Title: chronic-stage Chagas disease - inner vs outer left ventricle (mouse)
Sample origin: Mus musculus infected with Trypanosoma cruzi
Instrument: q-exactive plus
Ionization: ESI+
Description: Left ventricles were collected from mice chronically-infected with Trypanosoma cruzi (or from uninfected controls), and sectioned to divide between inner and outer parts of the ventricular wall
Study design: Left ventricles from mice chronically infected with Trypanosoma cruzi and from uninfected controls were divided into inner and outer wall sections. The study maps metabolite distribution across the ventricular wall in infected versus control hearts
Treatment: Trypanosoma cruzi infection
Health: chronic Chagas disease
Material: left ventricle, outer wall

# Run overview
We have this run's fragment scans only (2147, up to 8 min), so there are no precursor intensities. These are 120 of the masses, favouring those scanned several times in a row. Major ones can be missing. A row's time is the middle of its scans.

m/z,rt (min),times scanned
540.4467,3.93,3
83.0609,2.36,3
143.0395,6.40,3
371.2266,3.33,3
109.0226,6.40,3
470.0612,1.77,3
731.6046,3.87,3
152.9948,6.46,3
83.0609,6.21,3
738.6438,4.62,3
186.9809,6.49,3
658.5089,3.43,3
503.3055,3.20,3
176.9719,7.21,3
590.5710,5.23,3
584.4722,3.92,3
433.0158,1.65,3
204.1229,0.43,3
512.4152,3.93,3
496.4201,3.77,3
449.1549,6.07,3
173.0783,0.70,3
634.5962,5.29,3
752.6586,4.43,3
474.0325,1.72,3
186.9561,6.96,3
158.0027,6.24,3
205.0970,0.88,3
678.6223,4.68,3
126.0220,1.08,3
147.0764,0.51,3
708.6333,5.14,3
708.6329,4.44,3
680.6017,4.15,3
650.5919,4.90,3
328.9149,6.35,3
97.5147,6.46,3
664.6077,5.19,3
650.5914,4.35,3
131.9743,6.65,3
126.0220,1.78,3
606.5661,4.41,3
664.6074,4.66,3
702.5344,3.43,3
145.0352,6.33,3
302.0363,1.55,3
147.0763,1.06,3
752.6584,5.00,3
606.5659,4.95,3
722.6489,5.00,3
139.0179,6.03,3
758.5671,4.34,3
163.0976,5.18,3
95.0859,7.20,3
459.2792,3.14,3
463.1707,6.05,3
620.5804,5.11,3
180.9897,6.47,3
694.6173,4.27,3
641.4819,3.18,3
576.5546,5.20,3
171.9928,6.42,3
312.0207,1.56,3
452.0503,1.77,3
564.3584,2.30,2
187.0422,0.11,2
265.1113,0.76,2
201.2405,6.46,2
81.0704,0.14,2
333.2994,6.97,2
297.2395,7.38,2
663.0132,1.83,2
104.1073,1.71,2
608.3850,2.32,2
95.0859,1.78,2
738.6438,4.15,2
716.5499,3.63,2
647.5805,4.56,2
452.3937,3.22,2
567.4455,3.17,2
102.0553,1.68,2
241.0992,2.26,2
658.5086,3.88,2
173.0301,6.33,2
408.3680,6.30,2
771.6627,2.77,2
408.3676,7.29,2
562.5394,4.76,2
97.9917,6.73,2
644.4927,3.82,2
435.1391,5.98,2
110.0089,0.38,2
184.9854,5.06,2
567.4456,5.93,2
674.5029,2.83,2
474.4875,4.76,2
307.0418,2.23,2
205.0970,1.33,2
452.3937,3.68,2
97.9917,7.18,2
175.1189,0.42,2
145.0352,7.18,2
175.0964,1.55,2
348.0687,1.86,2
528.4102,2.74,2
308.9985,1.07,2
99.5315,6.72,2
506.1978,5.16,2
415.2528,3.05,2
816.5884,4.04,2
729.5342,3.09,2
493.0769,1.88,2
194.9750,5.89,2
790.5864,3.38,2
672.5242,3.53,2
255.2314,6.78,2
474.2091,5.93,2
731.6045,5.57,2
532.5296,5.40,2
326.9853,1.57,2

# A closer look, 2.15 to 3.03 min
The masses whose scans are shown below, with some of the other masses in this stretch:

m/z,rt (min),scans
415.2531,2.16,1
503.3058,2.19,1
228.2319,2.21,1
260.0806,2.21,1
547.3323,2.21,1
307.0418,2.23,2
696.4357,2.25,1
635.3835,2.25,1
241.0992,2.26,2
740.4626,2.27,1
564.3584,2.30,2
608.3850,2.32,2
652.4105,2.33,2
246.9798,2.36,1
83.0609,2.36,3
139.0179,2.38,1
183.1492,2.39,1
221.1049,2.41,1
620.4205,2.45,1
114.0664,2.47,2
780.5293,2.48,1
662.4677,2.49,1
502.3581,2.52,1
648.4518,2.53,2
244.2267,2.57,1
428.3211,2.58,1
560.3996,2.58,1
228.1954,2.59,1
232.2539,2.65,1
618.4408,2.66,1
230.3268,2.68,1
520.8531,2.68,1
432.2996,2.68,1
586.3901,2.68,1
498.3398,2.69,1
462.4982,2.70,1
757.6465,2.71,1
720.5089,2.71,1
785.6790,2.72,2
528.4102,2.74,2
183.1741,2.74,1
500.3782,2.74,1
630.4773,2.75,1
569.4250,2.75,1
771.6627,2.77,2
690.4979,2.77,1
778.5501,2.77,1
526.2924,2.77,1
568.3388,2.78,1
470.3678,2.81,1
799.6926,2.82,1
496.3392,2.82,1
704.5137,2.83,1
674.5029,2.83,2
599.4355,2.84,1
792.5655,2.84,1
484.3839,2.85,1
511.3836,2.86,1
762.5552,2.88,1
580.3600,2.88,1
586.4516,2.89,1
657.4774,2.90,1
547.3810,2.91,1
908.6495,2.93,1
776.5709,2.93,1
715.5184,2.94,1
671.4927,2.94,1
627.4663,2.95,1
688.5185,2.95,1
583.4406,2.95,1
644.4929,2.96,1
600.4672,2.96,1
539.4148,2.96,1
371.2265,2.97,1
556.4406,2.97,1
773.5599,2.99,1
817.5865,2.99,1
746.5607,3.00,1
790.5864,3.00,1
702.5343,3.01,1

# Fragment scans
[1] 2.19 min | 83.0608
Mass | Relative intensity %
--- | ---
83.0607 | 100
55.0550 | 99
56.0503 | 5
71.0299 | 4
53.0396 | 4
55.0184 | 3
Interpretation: Likely formula C4H6N2 ([M+H]+, ion C4H7N2+).

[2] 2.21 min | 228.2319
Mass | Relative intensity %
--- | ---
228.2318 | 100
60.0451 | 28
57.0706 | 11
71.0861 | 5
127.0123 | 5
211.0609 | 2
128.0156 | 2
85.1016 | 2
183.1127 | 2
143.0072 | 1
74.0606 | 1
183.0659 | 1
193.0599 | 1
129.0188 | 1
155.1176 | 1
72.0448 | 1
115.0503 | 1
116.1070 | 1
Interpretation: Likely formula C14H29NO ([M+H]+, ion C14H30NO+).
Peak assignments: 57.0706 = C4H9+; 60.0451 = C2H6NO+; 71.0861 = C5H11+; 85.1016 = C6H13+; 228.2318 = C14H30NO+ precursor
Candidates for C14H29NO [M+H]+, with the chance of each: N-dodecylacetamide, CCCCCCCCCCCCNC(C)=O: 31%; other: 69%

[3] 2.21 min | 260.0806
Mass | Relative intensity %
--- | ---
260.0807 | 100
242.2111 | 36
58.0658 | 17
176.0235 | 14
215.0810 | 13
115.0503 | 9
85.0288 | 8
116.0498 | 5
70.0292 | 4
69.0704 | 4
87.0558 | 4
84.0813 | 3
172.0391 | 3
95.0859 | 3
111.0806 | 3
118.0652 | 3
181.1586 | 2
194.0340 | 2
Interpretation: Best ion formula, uncertain: C13H16ClNNaO+. This ion alone may not settle the call.

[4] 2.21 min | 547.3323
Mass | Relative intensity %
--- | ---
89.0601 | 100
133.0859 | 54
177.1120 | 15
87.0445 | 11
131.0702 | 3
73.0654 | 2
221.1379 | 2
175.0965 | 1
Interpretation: Likely dodecaethylene glycol, OCCOCCOCCOCCOCCOCCOCCOCCOCCOCCOCCOCCO or a close isomer (C24H50O13, [M+H]+). Likely class: Organooxygen compounds.
Peak assignments: 87.0445 = C4H7O2+; 89.0601 = C4H9O2+
Candidates for C24H50O13 [M+H]+, with the chance of each: dodecaethylene glycol, OCCOCCOCCOCCOCCOCCOCCOCCOCCOCCOCCOCCO: 42%; other: 58%

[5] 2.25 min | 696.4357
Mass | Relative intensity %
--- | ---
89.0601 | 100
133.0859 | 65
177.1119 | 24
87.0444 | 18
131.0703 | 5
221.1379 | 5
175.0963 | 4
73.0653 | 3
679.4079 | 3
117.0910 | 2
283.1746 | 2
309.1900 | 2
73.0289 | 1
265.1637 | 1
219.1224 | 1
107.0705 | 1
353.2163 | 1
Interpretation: [M+NH4]+ of C30H62O16, probably HO-PEG15-OH, OCCOCCOCCOCCOCCOCCOCCOCCOCCOCCOCCOCCOCCOCCOCCO. Likely class: Organooxygen compounds.
Peak assignments: 87.0444 = C4H7O2+; 89.0601 = C4H9O2+ (*CCOCCO); 131.0703 = C6H11O3+; 175.0963 = C8H15O4+; 221.1379 = C10H21O5+ (*CCOCCOCCOCCOCCO)
Candidates for C30H62O16 [M+NH4]+, with the chance of each: HO-PEG15-OH, OCCOCCOCCOCCOCCOCCOCCOCCOCCOCCOCCOCCOCCOCCOCCO: 89%; other: 11%

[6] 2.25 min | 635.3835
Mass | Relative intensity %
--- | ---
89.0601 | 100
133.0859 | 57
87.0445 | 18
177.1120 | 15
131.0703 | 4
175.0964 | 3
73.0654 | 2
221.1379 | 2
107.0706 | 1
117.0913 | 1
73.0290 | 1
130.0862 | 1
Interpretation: [M+H]+ of C28H58O15, probably HO-PEG14-OH, OCCOCCOCCOCCOCCOCCOCCOCCOCCOCCOCCOCCOCCOCCO.
Peak assignments: 87.0445 = C4H7O2+; 89.0601 = C4H9O2+ (*CCOCCO); 131.0703 = C6H11O3+
Candidates for C28H58O15 [M+H]+, with the chance of each: HO-PEG14-OH, OCCOCCOCCOCCOCCOCCOCCOCCOCCOCCOCCOCCOCCOCCO: 83%; other: 17%

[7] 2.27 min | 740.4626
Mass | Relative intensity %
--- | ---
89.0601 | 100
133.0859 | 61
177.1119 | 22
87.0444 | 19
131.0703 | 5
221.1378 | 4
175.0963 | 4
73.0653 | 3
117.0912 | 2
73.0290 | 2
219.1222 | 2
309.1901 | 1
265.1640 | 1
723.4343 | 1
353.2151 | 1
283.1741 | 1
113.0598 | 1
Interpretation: [M+NH4]+ of C32H66O17, probably HO-PEG16-OH, OCCOCCOCCOCCOCCOCCOCCOCCOCCOCCOCCOCCOCCOCCOCCOCCO.
Peak assignments: 87.0444 = C4H7O2+; 89.0601 = C4H9O2+ (*CCOCCO); 131.0703 = C6H11O3+; 221.1378 = C10H21O5+ (*CCOCCOCCOCCOCCO)
Candidates for C32H66O17 [M+NH4]+, with the chance of each: HO-PEG16-OH, OCCOCCOCCOCCOCCOCCOCCOCCOCCOCCOCCOCCOCCOCCOCCOCCO: 83%; other: 17%

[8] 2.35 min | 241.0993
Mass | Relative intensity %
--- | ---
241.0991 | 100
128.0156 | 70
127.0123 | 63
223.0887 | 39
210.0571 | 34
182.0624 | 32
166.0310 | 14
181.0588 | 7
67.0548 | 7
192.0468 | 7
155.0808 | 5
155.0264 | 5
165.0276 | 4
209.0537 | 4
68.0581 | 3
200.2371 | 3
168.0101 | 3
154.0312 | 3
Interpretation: Likely iron adduct ion: FeC10H21N2O+.

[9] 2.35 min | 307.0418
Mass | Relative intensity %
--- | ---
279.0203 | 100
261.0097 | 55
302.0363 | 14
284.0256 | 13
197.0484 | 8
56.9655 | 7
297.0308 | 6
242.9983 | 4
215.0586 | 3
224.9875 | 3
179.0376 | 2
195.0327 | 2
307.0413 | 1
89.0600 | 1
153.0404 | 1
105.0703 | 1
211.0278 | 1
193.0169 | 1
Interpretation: Likely metal adduct ion.

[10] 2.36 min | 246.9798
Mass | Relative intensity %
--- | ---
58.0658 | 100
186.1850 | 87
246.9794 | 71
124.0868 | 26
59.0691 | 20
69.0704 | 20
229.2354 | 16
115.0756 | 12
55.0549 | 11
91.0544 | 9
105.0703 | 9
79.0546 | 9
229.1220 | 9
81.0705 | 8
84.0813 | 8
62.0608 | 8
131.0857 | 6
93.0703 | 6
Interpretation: No formula scored well. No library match.

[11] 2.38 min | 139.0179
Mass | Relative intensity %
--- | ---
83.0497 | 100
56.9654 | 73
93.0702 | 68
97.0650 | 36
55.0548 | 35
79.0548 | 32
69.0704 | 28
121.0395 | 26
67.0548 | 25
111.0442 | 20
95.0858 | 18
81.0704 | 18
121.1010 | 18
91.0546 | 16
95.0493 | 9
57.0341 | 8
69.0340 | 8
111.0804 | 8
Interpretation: Small ions: 57.0341 C3H5O+, 55.0548 C4H7+. No formula scored well. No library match.

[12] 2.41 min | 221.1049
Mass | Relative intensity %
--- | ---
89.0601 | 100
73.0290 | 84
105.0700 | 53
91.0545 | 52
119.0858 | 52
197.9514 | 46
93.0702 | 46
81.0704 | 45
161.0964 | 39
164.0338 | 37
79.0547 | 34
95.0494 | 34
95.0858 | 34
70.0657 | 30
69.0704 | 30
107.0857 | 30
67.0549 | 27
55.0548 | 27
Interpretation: Ion formula C10H18KN2O+; adduct and structure open. This ion alone may not settle the call.
Peak assignments: 55.0548 = C4H7+; 67.0549 = C5H7+; 69.0704 = C5H9+; 70.0657 = C4H8N+; 79.0547 = C6H7+; 81.0704 = C6H9+; 91.0545 = C7H7+; 93.0702 = C7H9+; 95.0494 = C6H7O+; 95.0858 = C7H11+; 105.0700 = C8H9+; 107.0857 = C8H11+; 119.0858 = C9H11+

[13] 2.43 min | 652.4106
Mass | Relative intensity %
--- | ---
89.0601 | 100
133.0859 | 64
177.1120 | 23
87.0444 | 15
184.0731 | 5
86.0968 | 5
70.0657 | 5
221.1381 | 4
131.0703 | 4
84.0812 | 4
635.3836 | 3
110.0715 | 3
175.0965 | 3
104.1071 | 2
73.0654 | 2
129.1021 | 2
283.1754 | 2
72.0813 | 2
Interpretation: Elutes with scan 6, and together they fit one molecule, C28H58O15, as [M+H]+ there and [M+NH4]+ here. The ion is then C28H62NO15+.
Peak assignments: 87.0444 = C4H7O2+; 89.0601 = C4H9O2+; 131.0703 = C6H11O3+; 221.1381 = C10H21O5+

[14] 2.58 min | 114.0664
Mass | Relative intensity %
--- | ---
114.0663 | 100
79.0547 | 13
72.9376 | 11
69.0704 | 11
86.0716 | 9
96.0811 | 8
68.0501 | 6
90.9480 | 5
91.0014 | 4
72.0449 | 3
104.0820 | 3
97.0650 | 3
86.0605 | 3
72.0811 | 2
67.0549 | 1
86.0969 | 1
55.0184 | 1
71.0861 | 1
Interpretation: Ion formula C4H8N3O+; adduct and structure open.

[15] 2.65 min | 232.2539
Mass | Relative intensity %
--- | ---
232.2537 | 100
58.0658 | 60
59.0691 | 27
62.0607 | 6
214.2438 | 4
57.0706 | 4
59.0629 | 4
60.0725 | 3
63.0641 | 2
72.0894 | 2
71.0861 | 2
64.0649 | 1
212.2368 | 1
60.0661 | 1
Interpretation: No formula scored well. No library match.

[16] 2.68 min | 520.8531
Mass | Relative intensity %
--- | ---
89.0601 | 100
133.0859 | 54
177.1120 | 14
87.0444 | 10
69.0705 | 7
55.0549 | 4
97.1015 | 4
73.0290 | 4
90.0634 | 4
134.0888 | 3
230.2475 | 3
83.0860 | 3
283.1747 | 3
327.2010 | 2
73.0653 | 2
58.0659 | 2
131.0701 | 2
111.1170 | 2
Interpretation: Small ions: 89.0601 C4H9O2+, 87.0444 C4H7O2+, 69.0705 C5H9+. Often a marker: 89.0601 (polyethylene glycol unit); isomers are possible. No formula scored well. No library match.

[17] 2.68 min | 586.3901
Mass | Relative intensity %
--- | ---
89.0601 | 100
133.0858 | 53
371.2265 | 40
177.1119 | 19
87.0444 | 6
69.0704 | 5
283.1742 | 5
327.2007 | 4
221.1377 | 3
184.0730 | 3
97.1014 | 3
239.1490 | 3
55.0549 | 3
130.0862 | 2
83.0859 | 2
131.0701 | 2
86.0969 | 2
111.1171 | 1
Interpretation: Small ions: 89.0601 C4H9O2+, 87.0444 C4H7O2+, 69.0704 C5H9+. Often a marker: 89.0601 (polyethylene glycol unit); isomers are possible. No formula scored well. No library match.

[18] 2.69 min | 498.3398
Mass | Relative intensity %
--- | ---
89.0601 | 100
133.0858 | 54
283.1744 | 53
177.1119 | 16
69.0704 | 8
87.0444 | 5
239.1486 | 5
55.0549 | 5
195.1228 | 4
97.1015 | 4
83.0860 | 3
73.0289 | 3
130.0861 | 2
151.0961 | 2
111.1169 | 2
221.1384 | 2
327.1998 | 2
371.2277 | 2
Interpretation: Small ions: 89.0601 C4H9O2+, 87.0444 C4H7O2+, 69.0704 C5H9+. Often a marker: 89.0601 (polyethylene glycol unit); isomers are possible. Tentative formulas, best first: C25H49NNaO7+, score 0.20; C27H48NO7+, score 0.13. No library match.

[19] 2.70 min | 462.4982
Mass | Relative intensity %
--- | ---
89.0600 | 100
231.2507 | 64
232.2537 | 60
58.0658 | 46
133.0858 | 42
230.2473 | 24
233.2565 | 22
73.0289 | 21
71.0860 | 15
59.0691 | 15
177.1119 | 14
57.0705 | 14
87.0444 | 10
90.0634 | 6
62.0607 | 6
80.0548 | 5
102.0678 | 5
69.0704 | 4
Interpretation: Small ions: 89.0600 C4H9O2+, 87.0444 C4H7O2+, 73.0289 C3H5O2+, 71.0860 C5H11+, 62.0607 C2H8NO+, 58.0658 C3H8N+, 57.0705 C4H9+. Often a marker: 89.0600 (polyethylene glycol unit); isomers are possible. No formula scored well. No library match.

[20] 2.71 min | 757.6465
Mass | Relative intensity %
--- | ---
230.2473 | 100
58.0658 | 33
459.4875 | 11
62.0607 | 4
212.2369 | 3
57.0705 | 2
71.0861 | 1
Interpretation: Small ions: 58.0658 C3H8N+. Tentative formulas, best first: C47H85N2O5+, score 0.10. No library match.

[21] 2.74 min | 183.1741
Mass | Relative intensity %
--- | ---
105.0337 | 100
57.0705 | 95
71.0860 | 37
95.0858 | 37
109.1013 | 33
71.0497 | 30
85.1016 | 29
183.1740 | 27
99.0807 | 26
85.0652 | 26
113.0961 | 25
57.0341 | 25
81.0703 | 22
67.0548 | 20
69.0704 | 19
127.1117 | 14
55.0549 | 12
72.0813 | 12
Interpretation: Ion formula C12H23O+; adduct and structure open.
Peak assignments: 55.0549 = C4H7+; 57.0341 = C3H5O+; 57.0705 = C4H9+; 67.0548 = C5H7+; 69.0704 = C5H9+; 71.0497 = C4H7O+; 71.0860 = C5H11+; 81.0703 = C6H9+; 85.0652 = C5H9O+; 85.1016 = C6H13+; 95.0858 = C7H11+; 99.0807 = C6H11O+; 109.1013 = C8H13+; 113.0961 = C7H13O+; 127.1117 = C8H15O+; 183.1740 = C12H23O+ precursor

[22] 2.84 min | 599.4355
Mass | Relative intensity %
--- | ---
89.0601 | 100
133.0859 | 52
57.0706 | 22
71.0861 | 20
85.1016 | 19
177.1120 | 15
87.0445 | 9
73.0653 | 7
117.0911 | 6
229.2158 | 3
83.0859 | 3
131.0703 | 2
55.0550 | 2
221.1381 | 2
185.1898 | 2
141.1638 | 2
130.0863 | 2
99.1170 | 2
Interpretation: Tentatively CCCCCCCCCCOCCOCCOCCOCCOCCOCCOCCOCCOCCOCCO or a related isomer (C30H62O11, [M+H]+).
Peak assignments: 57.0706 = C4H9+; 71.0861 = C5H11+; 73.0653 = C4H9O+; 85.1016 = C6H13+; 87.0445 = C4H7O2+; 89.0601 = C4H9O2+; 117.0911 = C6H13O2+

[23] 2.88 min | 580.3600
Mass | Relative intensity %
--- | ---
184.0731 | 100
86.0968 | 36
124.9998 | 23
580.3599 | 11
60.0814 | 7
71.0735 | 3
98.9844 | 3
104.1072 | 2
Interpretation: Likely formula C28H54NO9P ([M+H]+, ion C28H55NO9P+). Likely class: Glycerophospholipids.
Peak assignments: 60.0814 = C3H10N+; 86.0968 = C5H12N+; 124.9998 = C2H6O4P+; 184.0731 = C5H15NO4P+; 580.3599 = C28H55NO9P+ precursor

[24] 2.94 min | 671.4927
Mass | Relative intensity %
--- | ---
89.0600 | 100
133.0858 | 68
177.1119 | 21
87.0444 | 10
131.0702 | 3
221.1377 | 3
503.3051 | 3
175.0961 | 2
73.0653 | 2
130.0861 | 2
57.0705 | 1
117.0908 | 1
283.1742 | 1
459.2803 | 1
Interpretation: Best ion formula, uncertain: C34H71O12+. Likely class: Organooxygen compounds.
Peak assignments: 87.0444 = C4H7O2+; 89.0600 = C4H9O2+

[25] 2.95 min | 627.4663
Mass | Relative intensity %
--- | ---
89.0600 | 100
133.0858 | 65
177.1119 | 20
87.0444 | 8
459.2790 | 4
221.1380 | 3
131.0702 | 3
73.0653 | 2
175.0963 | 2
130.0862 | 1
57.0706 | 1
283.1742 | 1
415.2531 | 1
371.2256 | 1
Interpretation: Tentatively CCCCCCCCCCCCOCCOCCOCCOCCOCCOCCOCCOCCOCCOCCO or a related isomer (C32H66O11, [M+H]+).
Peak assignments: 87.0444 = C4H7O2+; 89.0600 = C4H9O2+; 459.2790 = C20H43O11+

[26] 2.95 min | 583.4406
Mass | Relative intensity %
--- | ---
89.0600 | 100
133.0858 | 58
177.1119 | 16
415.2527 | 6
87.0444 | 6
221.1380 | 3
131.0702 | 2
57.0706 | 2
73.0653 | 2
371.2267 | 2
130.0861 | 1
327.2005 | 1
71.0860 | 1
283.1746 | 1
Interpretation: Likely Polidocanol, CCCCCCCCCCCCOCCOCCOCCOCCOCCOCCOCCOCCOCCO or a close isomer (C30H62O10, [M+H]+). Likely class: Organooxygen compounds.
Peak assignments: 87.0444 = C4H7O2+; 89.0600 = C4H9O2+; 415.2527 = C18H39O10+
Candidates for C30H62O10 [M+H]+, with the chance of each: Polidocanol, CCCCCCCCCCCCOCCOCCOCCOCCOCCOCCOCCOCCOCCO: 50%; other: 50%

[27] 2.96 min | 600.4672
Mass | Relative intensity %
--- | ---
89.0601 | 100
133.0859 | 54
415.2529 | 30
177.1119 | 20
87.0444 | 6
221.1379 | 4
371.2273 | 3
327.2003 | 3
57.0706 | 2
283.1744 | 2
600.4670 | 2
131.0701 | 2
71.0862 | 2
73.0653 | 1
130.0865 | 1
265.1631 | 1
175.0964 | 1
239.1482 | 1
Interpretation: Comes out with scan 26, and the two masses fit one molecule, C30H62O10, as [M+H]+ there and [M+NH4]+ here. Likely Polidocanol, CCCCCCCCCCCCOCCOCCOCCOCCOCCOCCOCCOCCOCCO or a close isomer (C30H62O10, [M+NH4]+). Likely class: Organooxygen compounds.
Peak assignments: 87.0444 = C4H7O2+; 89.0601 = C4H9O2+; 221.1379 = C10H21O5+; 415.2529 = C18H39O10+; 600.4670 = C30H66NO10+ precursor

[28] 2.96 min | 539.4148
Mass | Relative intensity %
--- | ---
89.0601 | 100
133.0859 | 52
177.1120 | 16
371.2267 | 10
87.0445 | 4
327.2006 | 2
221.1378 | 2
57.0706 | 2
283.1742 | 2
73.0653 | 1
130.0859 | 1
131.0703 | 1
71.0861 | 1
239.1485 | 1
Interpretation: Tentatively Octaethylene glycol monododecyl ether, CCCCCCCCCCCCOCCOCCOCCOCCOCCOCCOCCOCCO or a related isomer (C28H58O9, [M+H]+). Likely class: Organooxygen compounds.
Peak assignments: 87.0445 = C4H7O2+; 89.0601 = C4H9O2+; 371.2267 = C16H35O9+
Candidates for C28H58O9 [M+H]+, with the chance of each: Octaethylene glycol monododecyl ether, CCCCCCCCCCCCOCCOCCOCCOCCOCCOCCOCCOCCO: 46%; other: 54%

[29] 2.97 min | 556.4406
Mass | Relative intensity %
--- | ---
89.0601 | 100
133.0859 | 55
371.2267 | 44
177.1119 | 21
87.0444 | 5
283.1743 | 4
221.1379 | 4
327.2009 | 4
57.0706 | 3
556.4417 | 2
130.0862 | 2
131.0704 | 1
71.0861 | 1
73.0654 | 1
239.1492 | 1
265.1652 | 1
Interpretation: Likely Octaethylene glycol monododecyl ether, CCCCCCCCCCCCOCCOCCOCCOCCOCCOCCOCCOCCO or a close isomer (C28H58O9, [M+NH4]+).
Peak assignments: 87.0444 = C4H7O2+; 89.0601 = C4H9O2+; 221.1379 = C10H21O5+; 283.1743 = C12H27O7+; 327.2009 = C14H31O8+; 371.2267 = C16H35O9+; 556.4417 = C28H62NO9+ precursor

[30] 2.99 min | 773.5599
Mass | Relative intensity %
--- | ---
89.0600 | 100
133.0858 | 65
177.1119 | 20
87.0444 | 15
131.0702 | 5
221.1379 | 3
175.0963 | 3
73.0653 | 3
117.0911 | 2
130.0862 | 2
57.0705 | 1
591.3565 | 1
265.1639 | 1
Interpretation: Best ion formula, uncertain: C39H81O14+. This ion alone may not settle the call.
Peak assignments: 87.0444 = C4H7O2+; 89.0600 = C4H9O2+; 131.0702 = C6H11O3+

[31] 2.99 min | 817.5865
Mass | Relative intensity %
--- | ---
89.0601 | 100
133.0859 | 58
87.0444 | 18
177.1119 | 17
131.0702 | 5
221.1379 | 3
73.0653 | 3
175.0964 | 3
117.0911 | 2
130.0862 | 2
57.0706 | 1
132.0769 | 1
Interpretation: Tentatively CCCCCCCCCCCCCOCCOCCOCCOCCOCCOCCOCCOCCOCCOCCOCCOCCOCCOCCO or a related isomer (C41H84O15, [M+H]+).
Peak assignments: 87.0444 = C4H7O2+; 89.0601 = C4H9O2+; 131.0702 = C6H11O3+

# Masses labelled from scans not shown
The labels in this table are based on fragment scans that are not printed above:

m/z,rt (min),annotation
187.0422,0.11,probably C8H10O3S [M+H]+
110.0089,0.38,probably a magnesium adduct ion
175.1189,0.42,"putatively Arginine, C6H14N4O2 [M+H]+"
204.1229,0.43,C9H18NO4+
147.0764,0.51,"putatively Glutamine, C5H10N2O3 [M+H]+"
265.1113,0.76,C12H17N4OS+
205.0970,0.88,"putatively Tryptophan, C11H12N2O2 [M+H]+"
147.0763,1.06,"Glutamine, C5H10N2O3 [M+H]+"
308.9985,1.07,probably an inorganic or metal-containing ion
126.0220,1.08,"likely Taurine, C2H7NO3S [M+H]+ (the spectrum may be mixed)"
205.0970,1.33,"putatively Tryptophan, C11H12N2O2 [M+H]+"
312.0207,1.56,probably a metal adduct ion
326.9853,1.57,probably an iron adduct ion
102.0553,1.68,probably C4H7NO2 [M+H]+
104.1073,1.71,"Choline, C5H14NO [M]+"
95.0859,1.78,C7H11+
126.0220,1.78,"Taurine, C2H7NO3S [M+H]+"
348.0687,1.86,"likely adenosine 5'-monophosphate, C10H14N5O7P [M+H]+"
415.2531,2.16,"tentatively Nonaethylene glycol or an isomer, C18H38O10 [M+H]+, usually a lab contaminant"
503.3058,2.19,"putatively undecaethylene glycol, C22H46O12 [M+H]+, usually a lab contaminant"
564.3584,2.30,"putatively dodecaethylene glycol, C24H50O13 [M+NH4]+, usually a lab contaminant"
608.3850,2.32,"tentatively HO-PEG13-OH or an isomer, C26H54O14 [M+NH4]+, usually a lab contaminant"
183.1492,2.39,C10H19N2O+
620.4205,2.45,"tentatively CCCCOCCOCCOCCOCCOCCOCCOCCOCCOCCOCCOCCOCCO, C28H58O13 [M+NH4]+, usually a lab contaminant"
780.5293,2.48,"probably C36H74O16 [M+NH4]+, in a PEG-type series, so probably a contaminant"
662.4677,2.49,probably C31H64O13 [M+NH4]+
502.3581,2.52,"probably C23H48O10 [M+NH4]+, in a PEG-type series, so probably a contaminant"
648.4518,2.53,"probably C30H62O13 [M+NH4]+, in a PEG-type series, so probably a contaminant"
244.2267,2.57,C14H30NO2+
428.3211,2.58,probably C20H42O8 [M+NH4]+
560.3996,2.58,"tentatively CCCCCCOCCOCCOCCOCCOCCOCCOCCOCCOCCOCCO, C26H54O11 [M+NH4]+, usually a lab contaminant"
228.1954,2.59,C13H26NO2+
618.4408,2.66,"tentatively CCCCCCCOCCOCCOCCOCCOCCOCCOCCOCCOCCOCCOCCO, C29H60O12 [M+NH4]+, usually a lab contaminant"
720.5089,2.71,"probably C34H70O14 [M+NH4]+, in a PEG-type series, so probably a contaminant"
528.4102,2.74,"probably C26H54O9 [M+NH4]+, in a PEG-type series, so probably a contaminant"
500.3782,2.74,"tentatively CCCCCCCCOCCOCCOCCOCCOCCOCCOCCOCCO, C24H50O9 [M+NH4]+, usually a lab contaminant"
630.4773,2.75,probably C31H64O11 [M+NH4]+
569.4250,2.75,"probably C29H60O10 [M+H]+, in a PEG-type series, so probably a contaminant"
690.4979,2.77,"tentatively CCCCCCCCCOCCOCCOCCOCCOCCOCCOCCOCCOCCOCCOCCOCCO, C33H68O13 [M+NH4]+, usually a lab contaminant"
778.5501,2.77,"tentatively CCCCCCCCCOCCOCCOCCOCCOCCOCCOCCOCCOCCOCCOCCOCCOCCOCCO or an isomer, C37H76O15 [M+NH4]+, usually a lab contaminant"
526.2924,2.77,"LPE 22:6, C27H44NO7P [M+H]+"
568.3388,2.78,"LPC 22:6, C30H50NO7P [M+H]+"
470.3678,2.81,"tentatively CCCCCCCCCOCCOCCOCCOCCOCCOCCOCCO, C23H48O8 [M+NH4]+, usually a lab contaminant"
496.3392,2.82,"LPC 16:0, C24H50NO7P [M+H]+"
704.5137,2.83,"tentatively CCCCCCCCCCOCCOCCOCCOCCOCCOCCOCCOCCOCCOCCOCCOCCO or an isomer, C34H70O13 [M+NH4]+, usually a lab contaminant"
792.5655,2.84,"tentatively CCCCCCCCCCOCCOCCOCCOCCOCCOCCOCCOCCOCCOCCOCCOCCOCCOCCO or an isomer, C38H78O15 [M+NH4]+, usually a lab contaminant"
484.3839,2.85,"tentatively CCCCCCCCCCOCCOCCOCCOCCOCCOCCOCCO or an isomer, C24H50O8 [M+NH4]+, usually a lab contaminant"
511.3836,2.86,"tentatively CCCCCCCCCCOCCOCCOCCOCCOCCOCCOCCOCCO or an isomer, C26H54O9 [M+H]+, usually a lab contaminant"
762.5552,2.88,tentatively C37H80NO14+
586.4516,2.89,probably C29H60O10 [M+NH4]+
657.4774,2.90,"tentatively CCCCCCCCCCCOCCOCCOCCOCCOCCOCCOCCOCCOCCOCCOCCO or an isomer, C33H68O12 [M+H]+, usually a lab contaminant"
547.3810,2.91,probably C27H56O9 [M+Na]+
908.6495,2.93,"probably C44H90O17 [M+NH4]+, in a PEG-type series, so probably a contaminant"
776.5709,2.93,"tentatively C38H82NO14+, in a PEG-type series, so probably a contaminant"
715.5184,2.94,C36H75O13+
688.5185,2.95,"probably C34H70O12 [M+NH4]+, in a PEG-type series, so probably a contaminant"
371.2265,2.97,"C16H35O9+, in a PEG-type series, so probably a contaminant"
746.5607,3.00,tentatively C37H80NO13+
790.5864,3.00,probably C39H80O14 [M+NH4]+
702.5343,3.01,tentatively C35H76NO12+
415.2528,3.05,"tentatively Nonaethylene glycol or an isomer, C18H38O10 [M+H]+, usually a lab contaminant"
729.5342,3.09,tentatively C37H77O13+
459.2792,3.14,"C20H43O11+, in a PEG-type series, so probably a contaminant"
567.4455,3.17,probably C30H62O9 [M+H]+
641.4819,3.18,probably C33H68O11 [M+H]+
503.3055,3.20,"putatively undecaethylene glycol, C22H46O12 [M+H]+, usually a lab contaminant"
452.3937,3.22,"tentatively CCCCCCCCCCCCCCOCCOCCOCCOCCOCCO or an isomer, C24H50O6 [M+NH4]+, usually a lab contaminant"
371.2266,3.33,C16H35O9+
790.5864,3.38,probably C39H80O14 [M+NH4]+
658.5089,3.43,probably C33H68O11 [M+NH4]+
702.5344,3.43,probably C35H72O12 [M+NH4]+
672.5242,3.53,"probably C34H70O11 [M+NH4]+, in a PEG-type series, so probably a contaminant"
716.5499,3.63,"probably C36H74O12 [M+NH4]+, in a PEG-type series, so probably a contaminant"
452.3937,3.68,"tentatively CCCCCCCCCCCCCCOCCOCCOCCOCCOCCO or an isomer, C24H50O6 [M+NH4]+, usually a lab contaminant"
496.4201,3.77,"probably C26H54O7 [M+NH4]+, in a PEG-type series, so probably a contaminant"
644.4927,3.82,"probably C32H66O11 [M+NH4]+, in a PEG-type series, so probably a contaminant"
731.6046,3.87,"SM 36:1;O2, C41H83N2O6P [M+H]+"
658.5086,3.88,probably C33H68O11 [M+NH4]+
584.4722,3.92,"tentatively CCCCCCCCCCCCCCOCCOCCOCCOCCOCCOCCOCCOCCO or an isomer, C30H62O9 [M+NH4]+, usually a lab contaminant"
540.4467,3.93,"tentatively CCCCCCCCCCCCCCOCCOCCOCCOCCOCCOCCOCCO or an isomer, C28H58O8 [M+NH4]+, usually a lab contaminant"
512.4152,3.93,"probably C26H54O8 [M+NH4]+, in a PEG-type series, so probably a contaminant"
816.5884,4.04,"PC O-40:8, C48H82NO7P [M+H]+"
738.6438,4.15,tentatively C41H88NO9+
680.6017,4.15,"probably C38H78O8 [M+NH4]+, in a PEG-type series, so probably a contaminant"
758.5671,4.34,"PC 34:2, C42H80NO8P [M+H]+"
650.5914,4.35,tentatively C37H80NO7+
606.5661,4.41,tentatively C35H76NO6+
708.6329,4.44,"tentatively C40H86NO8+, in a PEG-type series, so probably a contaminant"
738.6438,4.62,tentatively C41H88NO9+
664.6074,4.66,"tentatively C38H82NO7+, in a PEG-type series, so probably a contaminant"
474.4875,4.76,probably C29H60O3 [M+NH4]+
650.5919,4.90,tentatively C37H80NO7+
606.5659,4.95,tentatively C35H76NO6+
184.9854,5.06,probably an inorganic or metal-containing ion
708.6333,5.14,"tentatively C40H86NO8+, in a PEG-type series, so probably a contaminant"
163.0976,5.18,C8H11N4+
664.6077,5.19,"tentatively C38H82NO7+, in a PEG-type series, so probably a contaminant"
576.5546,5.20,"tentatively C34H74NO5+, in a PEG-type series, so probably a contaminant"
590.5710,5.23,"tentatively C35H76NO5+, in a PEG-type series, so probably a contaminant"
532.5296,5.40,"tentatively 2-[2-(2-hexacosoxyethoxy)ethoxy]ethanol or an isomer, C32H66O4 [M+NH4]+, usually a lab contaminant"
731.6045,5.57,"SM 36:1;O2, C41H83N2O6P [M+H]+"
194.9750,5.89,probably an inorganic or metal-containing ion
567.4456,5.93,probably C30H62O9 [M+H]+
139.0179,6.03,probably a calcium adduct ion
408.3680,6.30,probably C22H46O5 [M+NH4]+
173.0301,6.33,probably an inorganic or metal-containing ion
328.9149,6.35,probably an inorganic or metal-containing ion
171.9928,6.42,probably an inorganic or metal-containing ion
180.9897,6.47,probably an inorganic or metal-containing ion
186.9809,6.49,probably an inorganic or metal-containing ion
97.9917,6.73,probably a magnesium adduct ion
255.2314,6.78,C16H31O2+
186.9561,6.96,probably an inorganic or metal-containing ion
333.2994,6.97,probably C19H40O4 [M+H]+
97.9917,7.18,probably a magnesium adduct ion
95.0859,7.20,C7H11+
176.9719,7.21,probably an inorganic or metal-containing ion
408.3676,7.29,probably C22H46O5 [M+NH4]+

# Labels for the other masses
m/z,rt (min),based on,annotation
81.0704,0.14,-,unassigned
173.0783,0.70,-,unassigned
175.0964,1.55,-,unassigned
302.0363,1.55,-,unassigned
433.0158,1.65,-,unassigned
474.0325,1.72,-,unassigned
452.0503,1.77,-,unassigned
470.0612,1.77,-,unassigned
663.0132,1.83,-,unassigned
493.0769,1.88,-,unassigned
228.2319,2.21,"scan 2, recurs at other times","probably C14H29NO [M+H]+ (perhaps background, or a peak's tail)"
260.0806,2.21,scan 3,tentatively C13H16ClNNaO+
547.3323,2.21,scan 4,"likely dodecaethylene glycol or an isomer, C24H50O13 [M+H]+, usually a lab contaminant"
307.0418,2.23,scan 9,probably a metal adduct ion
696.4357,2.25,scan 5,"likely HO-PEG15-OH, C30H62O16 [M+NH4]+, usually a lab contaminant"
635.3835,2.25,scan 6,"likely HO-PEG14-OH, C28H58O15 [M+H]+, usually a lab contaminant"
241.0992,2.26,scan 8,probably an iron adduct ion
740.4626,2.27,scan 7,"likely HO-PEG16-OH, C32H66O17 [M+NH4]+, usually a lab contaminant"
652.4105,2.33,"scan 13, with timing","probably [M+NH4]+ of the molecule that gives 635.3835 (likely HO-PEG14-OH), usually a lab contaminant"
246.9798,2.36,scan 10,unassigned
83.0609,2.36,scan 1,probably C4H6N2 [M+H]+
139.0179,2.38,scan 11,unassigned
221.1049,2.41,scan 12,probably C10H18KN2O+
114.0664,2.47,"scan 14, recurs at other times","probably C4H8N3O+ (perhaps background, or a peak's tail)"
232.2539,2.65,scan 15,unassigned
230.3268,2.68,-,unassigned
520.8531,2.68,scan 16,unassigned
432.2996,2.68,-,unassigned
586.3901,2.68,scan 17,unassigned
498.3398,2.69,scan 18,unassigned
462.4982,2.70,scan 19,unassigned
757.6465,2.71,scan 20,unassigned
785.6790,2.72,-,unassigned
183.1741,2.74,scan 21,C12H23O+
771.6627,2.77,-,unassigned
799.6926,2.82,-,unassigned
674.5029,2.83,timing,"probably [M+NH4]+ of the molecule that gives 657.4774 (C33H68O12), usually a lab contaminant"
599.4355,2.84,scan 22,"tentatively CCCCCCCCCCOCCOCCOCCOCCOCCOCCOCCOCCOCCOCCO or an isomer, C30H62O11 [M+H]+, usually a lab contaminant"
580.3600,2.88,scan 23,probably C28H54NO9P [M+H]+
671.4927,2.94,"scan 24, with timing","probably [M+H]+ of the molecule that gives 688.5185 (C34H70O12), in a PEG-type series, so probably a contaminant"
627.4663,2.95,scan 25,"tentatively CCCCCCCCCCCCOCCOCCOCCOCCOCCOCCOCCOCCOCCOCCO or an isomer, C32H66O11 [M+H]+, usually a lab contaminant"
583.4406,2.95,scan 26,"likely Polidocanol or an isomer, C30H62O10 [M+H]+, usually a lab contaminant"
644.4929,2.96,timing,"probably [M+NH4]+ of the molecule that gives 627.4663 (tentatively CCCCCCCCCCCCOCCOCCOCCOCCOCCOCCOCCOCCOCCOCCO or an isomer), usually a lab contaminant"
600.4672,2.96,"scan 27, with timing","probably [M+NH4]+ of the molecule that gives 583.4406 (likely Polidocanol or an isomer), usually a lab contaminant"
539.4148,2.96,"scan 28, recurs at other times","tentatively Octaethylene glycol monododecyl ether or an isomer, C28H58O9 [M+H]+, usually a lab contaminant (perhaps background, or a peak's tail)"
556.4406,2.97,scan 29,"likely Octaethylene glycol monododecyl ether or an isomer, C28H58O9 [M+NH4]+, usually a lab contaminant"
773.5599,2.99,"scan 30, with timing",probably [M+H]+ of the molecule that gives 790.5864 (C39H80O14)
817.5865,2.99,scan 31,"tentatively CCCCCCCCCCCCCOCCOCCOCCOCCOCCOCCOCCOCCOCCOCCOCCOCCOCCOCCO or an isomer, C41H84O15 [M+H]+, usually a lab contaminant"
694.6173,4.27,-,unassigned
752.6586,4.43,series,"probably an ethoxylated polymer, in a series with steps of C2H4O"
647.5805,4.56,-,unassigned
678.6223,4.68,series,"probably an ethoxylated polymer, in a series with steps of C2H4O"
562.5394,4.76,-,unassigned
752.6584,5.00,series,"probably an ethoxylated polymer, in a series with steps of C2H4O"
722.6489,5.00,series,"probably an ethoxylated polymer, in a series with steps of C2H4O"
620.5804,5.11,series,"probably an ethoxylated polymer, in a series with steps of C2H4O"
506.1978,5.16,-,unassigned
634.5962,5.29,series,"probably an ethoxylated polymer, in a series with steps of C2H4O"
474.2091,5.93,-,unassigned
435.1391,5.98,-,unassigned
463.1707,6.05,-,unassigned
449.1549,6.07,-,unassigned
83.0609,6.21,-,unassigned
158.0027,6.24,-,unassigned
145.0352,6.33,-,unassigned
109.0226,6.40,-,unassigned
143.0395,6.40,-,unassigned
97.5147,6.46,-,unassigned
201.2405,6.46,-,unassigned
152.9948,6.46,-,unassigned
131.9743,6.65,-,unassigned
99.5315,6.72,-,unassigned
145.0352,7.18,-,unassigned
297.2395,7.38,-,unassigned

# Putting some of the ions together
- At 2.25 min, 2 masses probably come from one molecule, likely HO-PEG14-OH (C28H58O15), usually a lab contaminant: 635.3835 [M+H]+ and 652.4105 [M+NH4]+.
- At 2.90 min, 2 masses probably come from one molecule, tentatively CCCCCCCCCCCOCCOCCOCCOCCOCCOCCOCCOCCOCCOCCOCCO or an isomer (C33H68O12), usually a lab contaminant: 657.4774 [M+H]+ and 674.5029 [M+NH4]+.
- At 2.95 min, 2 masses probably come from one molecule, tentatively CCCCCCCCCCCCOCCOCCOCCOCCOCCOCCOCCOCCOCCOCCO or an isomer (C32H66O11), usually a lab contaminant: 627.4663 [M+H]+ and 644.4929 [M+NH4]+.
- At 2.95 min, 2 masses probably come from one molecule, C34H70O12, in a PEG-type series, so probably a contaminant: 688.5185 [M+NH4]+ and 671.4927 [M+H]+.
- At 2.95 min, 2 masses probably come from one molecule, likely Polidocanol or an isomer (C30H62O10), usually a lab contaminant: 583.4406 [M+H]+ and 600.4672 [M+NH4]+.
- At 3.00 min, 2 masses probably come from one molecule, C39H80O14: 790.5864 [M+NH4]+ and 773.5599 [M+H]+.